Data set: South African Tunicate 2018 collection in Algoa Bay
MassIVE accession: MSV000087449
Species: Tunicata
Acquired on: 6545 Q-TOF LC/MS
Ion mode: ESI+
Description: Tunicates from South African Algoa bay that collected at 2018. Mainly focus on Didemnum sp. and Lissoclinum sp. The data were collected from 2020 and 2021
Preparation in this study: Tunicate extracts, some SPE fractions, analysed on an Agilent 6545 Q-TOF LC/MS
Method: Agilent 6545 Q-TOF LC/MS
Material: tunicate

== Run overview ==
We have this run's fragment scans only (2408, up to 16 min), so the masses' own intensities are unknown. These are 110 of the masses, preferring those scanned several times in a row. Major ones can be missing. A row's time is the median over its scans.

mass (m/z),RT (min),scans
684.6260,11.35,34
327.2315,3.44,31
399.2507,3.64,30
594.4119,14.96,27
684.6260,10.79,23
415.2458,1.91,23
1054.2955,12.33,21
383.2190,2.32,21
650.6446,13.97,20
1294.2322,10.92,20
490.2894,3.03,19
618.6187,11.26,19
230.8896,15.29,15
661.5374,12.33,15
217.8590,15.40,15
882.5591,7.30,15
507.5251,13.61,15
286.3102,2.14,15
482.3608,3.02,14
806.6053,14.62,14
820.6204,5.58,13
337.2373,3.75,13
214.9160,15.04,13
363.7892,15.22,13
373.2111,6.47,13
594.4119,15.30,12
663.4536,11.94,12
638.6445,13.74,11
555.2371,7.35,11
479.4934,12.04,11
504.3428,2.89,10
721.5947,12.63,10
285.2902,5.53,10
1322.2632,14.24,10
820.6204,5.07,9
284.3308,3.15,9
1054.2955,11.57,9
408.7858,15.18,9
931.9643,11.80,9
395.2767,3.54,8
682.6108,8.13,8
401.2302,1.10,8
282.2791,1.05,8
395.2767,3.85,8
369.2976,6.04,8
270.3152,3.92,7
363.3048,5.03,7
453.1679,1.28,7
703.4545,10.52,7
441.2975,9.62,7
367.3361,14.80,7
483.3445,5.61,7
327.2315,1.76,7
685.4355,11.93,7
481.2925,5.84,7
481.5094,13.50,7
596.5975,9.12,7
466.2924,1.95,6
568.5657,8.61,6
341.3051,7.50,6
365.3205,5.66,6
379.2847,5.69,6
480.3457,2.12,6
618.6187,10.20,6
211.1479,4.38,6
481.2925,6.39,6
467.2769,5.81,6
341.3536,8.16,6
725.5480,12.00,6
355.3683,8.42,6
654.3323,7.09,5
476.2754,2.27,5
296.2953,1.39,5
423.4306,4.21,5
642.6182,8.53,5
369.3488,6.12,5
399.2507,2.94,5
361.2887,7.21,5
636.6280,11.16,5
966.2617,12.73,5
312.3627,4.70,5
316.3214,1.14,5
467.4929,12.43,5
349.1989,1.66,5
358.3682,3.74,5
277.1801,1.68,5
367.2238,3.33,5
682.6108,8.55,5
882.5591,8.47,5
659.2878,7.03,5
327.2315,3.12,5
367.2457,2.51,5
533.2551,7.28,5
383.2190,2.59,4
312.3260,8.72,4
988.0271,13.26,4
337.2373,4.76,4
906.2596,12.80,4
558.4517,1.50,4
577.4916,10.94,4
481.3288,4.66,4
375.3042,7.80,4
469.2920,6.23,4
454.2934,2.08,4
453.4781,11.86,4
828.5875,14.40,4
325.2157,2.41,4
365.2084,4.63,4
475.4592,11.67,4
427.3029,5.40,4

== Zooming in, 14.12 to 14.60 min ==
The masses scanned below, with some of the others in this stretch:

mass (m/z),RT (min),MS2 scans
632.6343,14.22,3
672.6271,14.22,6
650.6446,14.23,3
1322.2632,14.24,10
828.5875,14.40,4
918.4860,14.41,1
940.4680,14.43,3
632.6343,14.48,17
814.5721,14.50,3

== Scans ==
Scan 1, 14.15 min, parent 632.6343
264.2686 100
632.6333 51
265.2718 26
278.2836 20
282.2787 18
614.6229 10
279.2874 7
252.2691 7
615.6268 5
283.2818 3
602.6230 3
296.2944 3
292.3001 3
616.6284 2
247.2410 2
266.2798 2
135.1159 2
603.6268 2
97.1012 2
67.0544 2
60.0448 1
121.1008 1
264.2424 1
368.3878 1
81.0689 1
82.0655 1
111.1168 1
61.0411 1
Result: Assigned product ions: 278.2836 C19H36N+, 264.2686 C18H34N+. Ion formula C42H82NO2+; adduct and structure open. (p = 1.00) Likely class: Sphingolipids.

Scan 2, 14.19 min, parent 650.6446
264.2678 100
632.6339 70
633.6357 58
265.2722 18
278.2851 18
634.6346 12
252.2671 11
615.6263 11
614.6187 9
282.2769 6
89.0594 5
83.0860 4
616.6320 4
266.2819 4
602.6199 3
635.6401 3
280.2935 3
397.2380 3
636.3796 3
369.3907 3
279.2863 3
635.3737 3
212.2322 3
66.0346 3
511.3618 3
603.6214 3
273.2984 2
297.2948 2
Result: Lipid: Cer 18:1;O2/24:0 (C42H83NO3, [M+H]+).

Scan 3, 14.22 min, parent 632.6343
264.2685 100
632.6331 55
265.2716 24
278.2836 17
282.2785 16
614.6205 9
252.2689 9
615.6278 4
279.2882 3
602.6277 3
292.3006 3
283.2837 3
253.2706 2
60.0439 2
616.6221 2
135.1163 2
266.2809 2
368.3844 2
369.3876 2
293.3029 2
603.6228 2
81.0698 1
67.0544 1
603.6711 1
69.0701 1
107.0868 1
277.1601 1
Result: Assigned ions: 278.2836 C19H36N+, 264.2685 C18H34N+. Ion formula C42H82NO2+; adduct and structure open. (p = 1.00) Likely class: Sphingolipids.

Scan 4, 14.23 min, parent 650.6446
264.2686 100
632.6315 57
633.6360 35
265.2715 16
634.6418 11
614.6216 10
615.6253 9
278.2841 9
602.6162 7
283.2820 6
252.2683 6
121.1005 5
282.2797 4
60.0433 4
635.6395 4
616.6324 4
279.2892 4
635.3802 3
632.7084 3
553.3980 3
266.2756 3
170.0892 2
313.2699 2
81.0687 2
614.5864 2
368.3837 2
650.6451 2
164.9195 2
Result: The fragments point to ceramide: Cer 18:1;O2/24:0, C42H83NO3, [M+H]+. Double-bond positions are not determined.

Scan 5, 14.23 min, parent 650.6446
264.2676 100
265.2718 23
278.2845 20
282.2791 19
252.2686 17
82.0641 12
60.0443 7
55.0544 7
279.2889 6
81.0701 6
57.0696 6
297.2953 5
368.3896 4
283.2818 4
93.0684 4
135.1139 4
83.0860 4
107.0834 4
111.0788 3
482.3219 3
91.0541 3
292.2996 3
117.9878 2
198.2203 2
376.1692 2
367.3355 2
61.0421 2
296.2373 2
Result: Cer 18:1;O2/24:0, C42H83NO3, [M+H]+; ceramide by its class-specific fragments.

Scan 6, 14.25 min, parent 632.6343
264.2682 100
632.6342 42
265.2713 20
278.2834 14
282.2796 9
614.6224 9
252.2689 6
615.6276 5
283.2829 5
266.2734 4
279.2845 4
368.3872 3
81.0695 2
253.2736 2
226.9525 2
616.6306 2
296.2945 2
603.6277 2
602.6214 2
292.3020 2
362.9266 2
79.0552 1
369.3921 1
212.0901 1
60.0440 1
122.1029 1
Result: Ion formula C42H82NO2+; adduct and structure open. (p = 1.00) Likely class: Sphingolipids.

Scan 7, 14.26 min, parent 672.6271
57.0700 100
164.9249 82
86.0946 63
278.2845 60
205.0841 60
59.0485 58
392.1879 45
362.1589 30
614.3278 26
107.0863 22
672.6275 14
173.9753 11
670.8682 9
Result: [M+Na]+ of Cer 42:1;O2, C42H83NO3. Another ion of the same compound would help confirm this. (p = 0.90)

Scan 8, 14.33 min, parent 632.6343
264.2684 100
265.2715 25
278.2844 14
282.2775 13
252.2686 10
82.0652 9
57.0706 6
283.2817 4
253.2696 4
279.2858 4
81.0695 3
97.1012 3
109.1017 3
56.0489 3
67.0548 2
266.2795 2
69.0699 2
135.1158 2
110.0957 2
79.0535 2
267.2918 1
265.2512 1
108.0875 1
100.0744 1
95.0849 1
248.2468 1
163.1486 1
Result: Fragment formulas: 282.2775 C18H36NO+, 278.2844 C19H36N+, 264.2684 C18H34N+, 252.2686 C17H34N+, 82.0652 C5H8N+, 57.0706 C4H9+. The fragments point to ceramide: Cer 18:1;O2/24:0, C42H83NO3, [M+H-H2O]+. Double-bond positions are not determined.

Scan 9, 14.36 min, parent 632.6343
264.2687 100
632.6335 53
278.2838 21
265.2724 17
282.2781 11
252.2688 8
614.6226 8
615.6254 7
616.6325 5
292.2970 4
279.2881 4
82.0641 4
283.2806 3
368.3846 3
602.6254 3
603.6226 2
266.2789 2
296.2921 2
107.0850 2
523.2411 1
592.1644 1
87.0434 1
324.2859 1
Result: ceramide; Cer 18:1;O2/24:0; C42H83NO3; [M+H-H2O]+.

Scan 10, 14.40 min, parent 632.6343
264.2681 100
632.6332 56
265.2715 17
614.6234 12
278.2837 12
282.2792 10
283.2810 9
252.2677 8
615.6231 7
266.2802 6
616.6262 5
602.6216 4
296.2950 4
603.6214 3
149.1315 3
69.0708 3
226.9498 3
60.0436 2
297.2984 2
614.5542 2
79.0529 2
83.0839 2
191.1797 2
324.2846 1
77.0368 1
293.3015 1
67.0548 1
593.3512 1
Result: Lipid: Cer 18:1;O2/24:0 (C42H83NO3, [M+H-H2O]+).

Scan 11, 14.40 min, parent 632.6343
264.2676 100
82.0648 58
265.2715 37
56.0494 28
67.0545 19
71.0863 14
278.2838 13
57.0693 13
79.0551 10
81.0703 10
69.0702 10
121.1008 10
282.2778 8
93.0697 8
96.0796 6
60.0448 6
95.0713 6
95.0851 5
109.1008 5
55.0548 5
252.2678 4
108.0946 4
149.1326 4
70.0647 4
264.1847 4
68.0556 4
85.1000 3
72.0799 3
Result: Fragment formulas: 264.2676 C18H34N+, 82.0648 C5H8N+. [M+H-H2O]+ of Cer 18:1;O2/24:0, C42H83NO3 (rule-based lipid annotation). Double-bond positions are not determined.

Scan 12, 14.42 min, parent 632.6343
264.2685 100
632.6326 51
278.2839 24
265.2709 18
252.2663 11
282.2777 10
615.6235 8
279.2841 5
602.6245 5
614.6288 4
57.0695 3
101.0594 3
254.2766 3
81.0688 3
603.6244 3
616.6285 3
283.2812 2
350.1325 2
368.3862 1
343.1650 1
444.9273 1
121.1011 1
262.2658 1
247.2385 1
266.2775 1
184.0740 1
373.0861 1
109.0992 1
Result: Level 3: Cer 18:1;O2/24:0 | C42H83NO3 | [M+H-H2O]+.

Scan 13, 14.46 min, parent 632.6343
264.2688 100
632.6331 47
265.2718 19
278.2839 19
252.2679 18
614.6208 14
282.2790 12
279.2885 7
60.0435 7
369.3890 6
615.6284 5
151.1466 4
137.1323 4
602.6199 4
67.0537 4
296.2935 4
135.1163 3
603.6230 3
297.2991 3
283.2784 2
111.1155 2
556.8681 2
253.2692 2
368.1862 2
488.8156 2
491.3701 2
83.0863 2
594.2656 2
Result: Cer 18:1;O2/24:0, C42H83NO3, [M+H-H2O]+; ceramide by its class-specific fragments. Double-bond positions are not determined.

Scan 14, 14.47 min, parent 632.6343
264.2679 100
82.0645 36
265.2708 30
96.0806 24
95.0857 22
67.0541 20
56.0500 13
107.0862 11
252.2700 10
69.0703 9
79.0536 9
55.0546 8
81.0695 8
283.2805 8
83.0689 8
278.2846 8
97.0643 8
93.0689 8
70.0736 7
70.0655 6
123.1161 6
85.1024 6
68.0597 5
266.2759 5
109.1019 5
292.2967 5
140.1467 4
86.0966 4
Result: [M+H-H2O]+ of Cer 18:1;O2/24:0, C42H83NO3 (rule-based lipid annotation). Double-bond positions are not determined.

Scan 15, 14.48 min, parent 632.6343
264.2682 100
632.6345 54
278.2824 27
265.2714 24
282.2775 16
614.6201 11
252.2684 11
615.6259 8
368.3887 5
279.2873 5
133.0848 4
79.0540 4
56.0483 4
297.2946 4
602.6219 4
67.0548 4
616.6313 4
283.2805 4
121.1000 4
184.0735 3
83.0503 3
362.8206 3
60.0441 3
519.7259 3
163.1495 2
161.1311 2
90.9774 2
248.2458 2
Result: Fragments: 614.6201 C42H80NO+, 282.2775 C18H36NO+, 264.2682 C18H34N+. [M+H-H2O]+ of Cer 18:1;O2/24:0, C42H83NO3 (rule-based lipid annotation). Double-bond positions are not determined.

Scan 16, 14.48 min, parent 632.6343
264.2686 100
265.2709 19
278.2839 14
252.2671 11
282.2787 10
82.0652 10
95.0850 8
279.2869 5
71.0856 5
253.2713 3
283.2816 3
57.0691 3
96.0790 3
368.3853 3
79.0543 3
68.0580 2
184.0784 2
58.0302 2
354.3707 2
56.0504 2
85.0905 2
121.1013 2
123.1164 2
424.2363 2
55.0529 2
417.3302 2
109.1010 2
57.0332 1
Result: [M+H-H2O]+ of Cer 18:1;O2/24:0, C42H83NO3 (rule-based lipid annotation).

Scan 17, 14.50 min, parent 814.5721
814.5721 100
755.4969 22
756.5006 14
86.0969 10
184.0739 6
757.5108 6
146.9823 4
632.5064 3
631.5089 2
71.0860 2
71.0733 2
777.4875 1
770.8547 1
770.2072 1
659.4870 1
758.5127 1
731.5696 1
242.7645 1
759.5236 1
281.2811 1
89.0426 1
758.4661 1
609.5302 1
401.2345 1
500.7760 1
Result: Neutral losses: C3H9N to 755.4969. Likely the lipid PC O-38:6 (C46H82NO7P, [M+Na]+). (p = 0.77)

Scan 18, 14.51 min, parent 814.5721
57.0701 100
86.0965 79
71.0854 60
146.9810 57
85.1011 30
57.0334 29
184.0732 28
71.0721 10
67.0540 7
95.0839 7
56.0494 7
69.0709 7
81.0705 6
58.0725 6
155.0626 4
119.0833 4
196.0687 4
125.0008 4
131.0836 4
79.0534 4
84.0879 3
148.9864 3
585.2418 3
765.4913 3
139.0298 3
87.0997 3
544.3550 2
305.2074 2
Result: Tentatively the lipid PC O-38:6 (C46H82NO7P, [M+Na]+). (p = 0.60)

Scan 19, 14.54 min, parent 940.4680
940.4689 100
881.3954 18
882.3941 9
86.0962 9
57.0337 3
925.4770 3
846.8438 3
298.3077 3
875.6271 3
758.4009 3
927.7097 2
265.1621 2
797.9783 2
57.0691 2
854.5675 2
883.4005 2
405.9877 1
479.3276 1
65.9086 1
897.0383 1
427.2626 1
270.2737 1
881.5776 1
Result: Neutral losses: C3H9N to 881.3954. Fragments with one fitting formula: 86.0962 C5H12N+, 57.0691 C4H9+, 57.0337 C3H5O+. Possible markers: 86.0962 (leucine or isoleucine immonium). No formula scored well. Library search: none.

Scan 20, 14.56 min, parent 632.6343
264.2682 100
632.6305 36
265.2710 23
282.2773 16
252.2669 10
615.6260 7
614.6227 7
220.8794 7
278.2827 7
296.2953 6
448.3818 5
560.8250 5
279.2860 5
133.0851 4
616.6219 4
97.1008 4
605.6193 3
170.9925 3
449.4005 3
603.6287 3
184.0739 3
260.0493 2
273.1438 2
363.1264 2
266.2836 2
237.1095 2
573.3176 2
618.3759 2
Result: ceramide; Cer 18:1;O2/24:0; C42H83NO3; [M+H-H2O]+.

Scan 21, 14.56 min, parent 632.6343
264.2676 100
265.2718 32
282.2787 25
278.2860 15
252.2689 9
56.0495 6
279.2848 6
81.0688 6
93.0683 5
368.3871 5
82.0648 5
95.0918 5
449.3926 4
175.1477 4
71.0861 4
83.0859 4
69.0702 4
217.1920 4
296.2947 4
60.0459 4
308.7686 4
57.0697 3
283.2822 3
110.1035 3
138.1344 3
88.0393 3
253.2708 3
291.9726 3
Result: Assigned product ions: 368.3871 C24H50NO+, 282.2787 C18H36NO+, 264.2676 C18H34N+, 252.2689 C17H34N+, 81.0688 C6H9+, 56.0495 C3H6N+. Cer 18:1;O2/24:0, C42H83NO3, [M+H-H2O]+; ceramide by its class-specific fragments.

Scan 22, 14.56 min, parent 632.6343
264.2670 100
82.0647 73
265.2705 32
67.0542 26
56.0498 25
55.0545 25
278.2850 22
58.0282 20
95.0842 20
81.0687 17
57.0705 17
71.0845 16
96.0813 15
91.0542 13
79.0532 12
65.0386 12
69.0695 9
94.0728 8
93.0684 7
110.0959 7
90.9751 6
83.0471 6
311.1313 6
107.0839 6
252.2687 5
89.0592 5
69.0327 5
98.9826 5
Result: [M+H-H2O]+ of Cer 18:1;O2/24:0, C42H83NO3 (rule-based lipid annotation). Double-bond positions are not determined.

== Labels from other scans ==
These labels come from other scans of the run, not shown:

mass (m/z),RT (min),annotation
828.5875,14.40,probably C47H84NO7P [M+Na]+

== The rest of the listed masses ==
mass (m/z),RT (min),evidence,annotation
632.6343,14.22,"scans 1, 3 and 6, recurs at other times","C42H82NO2+ (perhaps background, or a peak's tail)"
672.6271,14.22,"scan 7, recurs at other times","likely Cer 42:1;O2, C42H83NO3 [M+Na]+ (perhaps background, or a peak's tail)"
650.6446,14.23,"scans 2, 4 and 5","Cer 18:1;O2/24:0, C42H83NO3 [M+H]+"
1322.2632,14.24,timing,probably [2M+Na]+ of the molecule that gives 650.6446 (Cer 18:1;O2/24:0)
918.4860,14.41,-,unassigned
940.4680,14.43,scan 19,unassigned
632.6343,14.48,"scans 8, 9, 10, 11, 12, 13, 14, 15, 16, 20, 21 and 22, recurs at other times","Cer 18:1;O2/24:0, C42H83NO3 [M+H-H2O]+ (perhaps background, or a peak's tail)"
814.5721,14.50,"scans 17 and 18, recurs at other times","likely PC O-38:6, C46H82NO7P [M+Na]+ (perhaps background, or a peak's tail)"

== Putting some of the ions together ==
- At 14.23 min, 2 masses probably come from one molecule, Cer 18:1;O2/24:0 (C42H83NO3): 650.6446 [M+H]+ and 1322.2632 [2M+Na]+.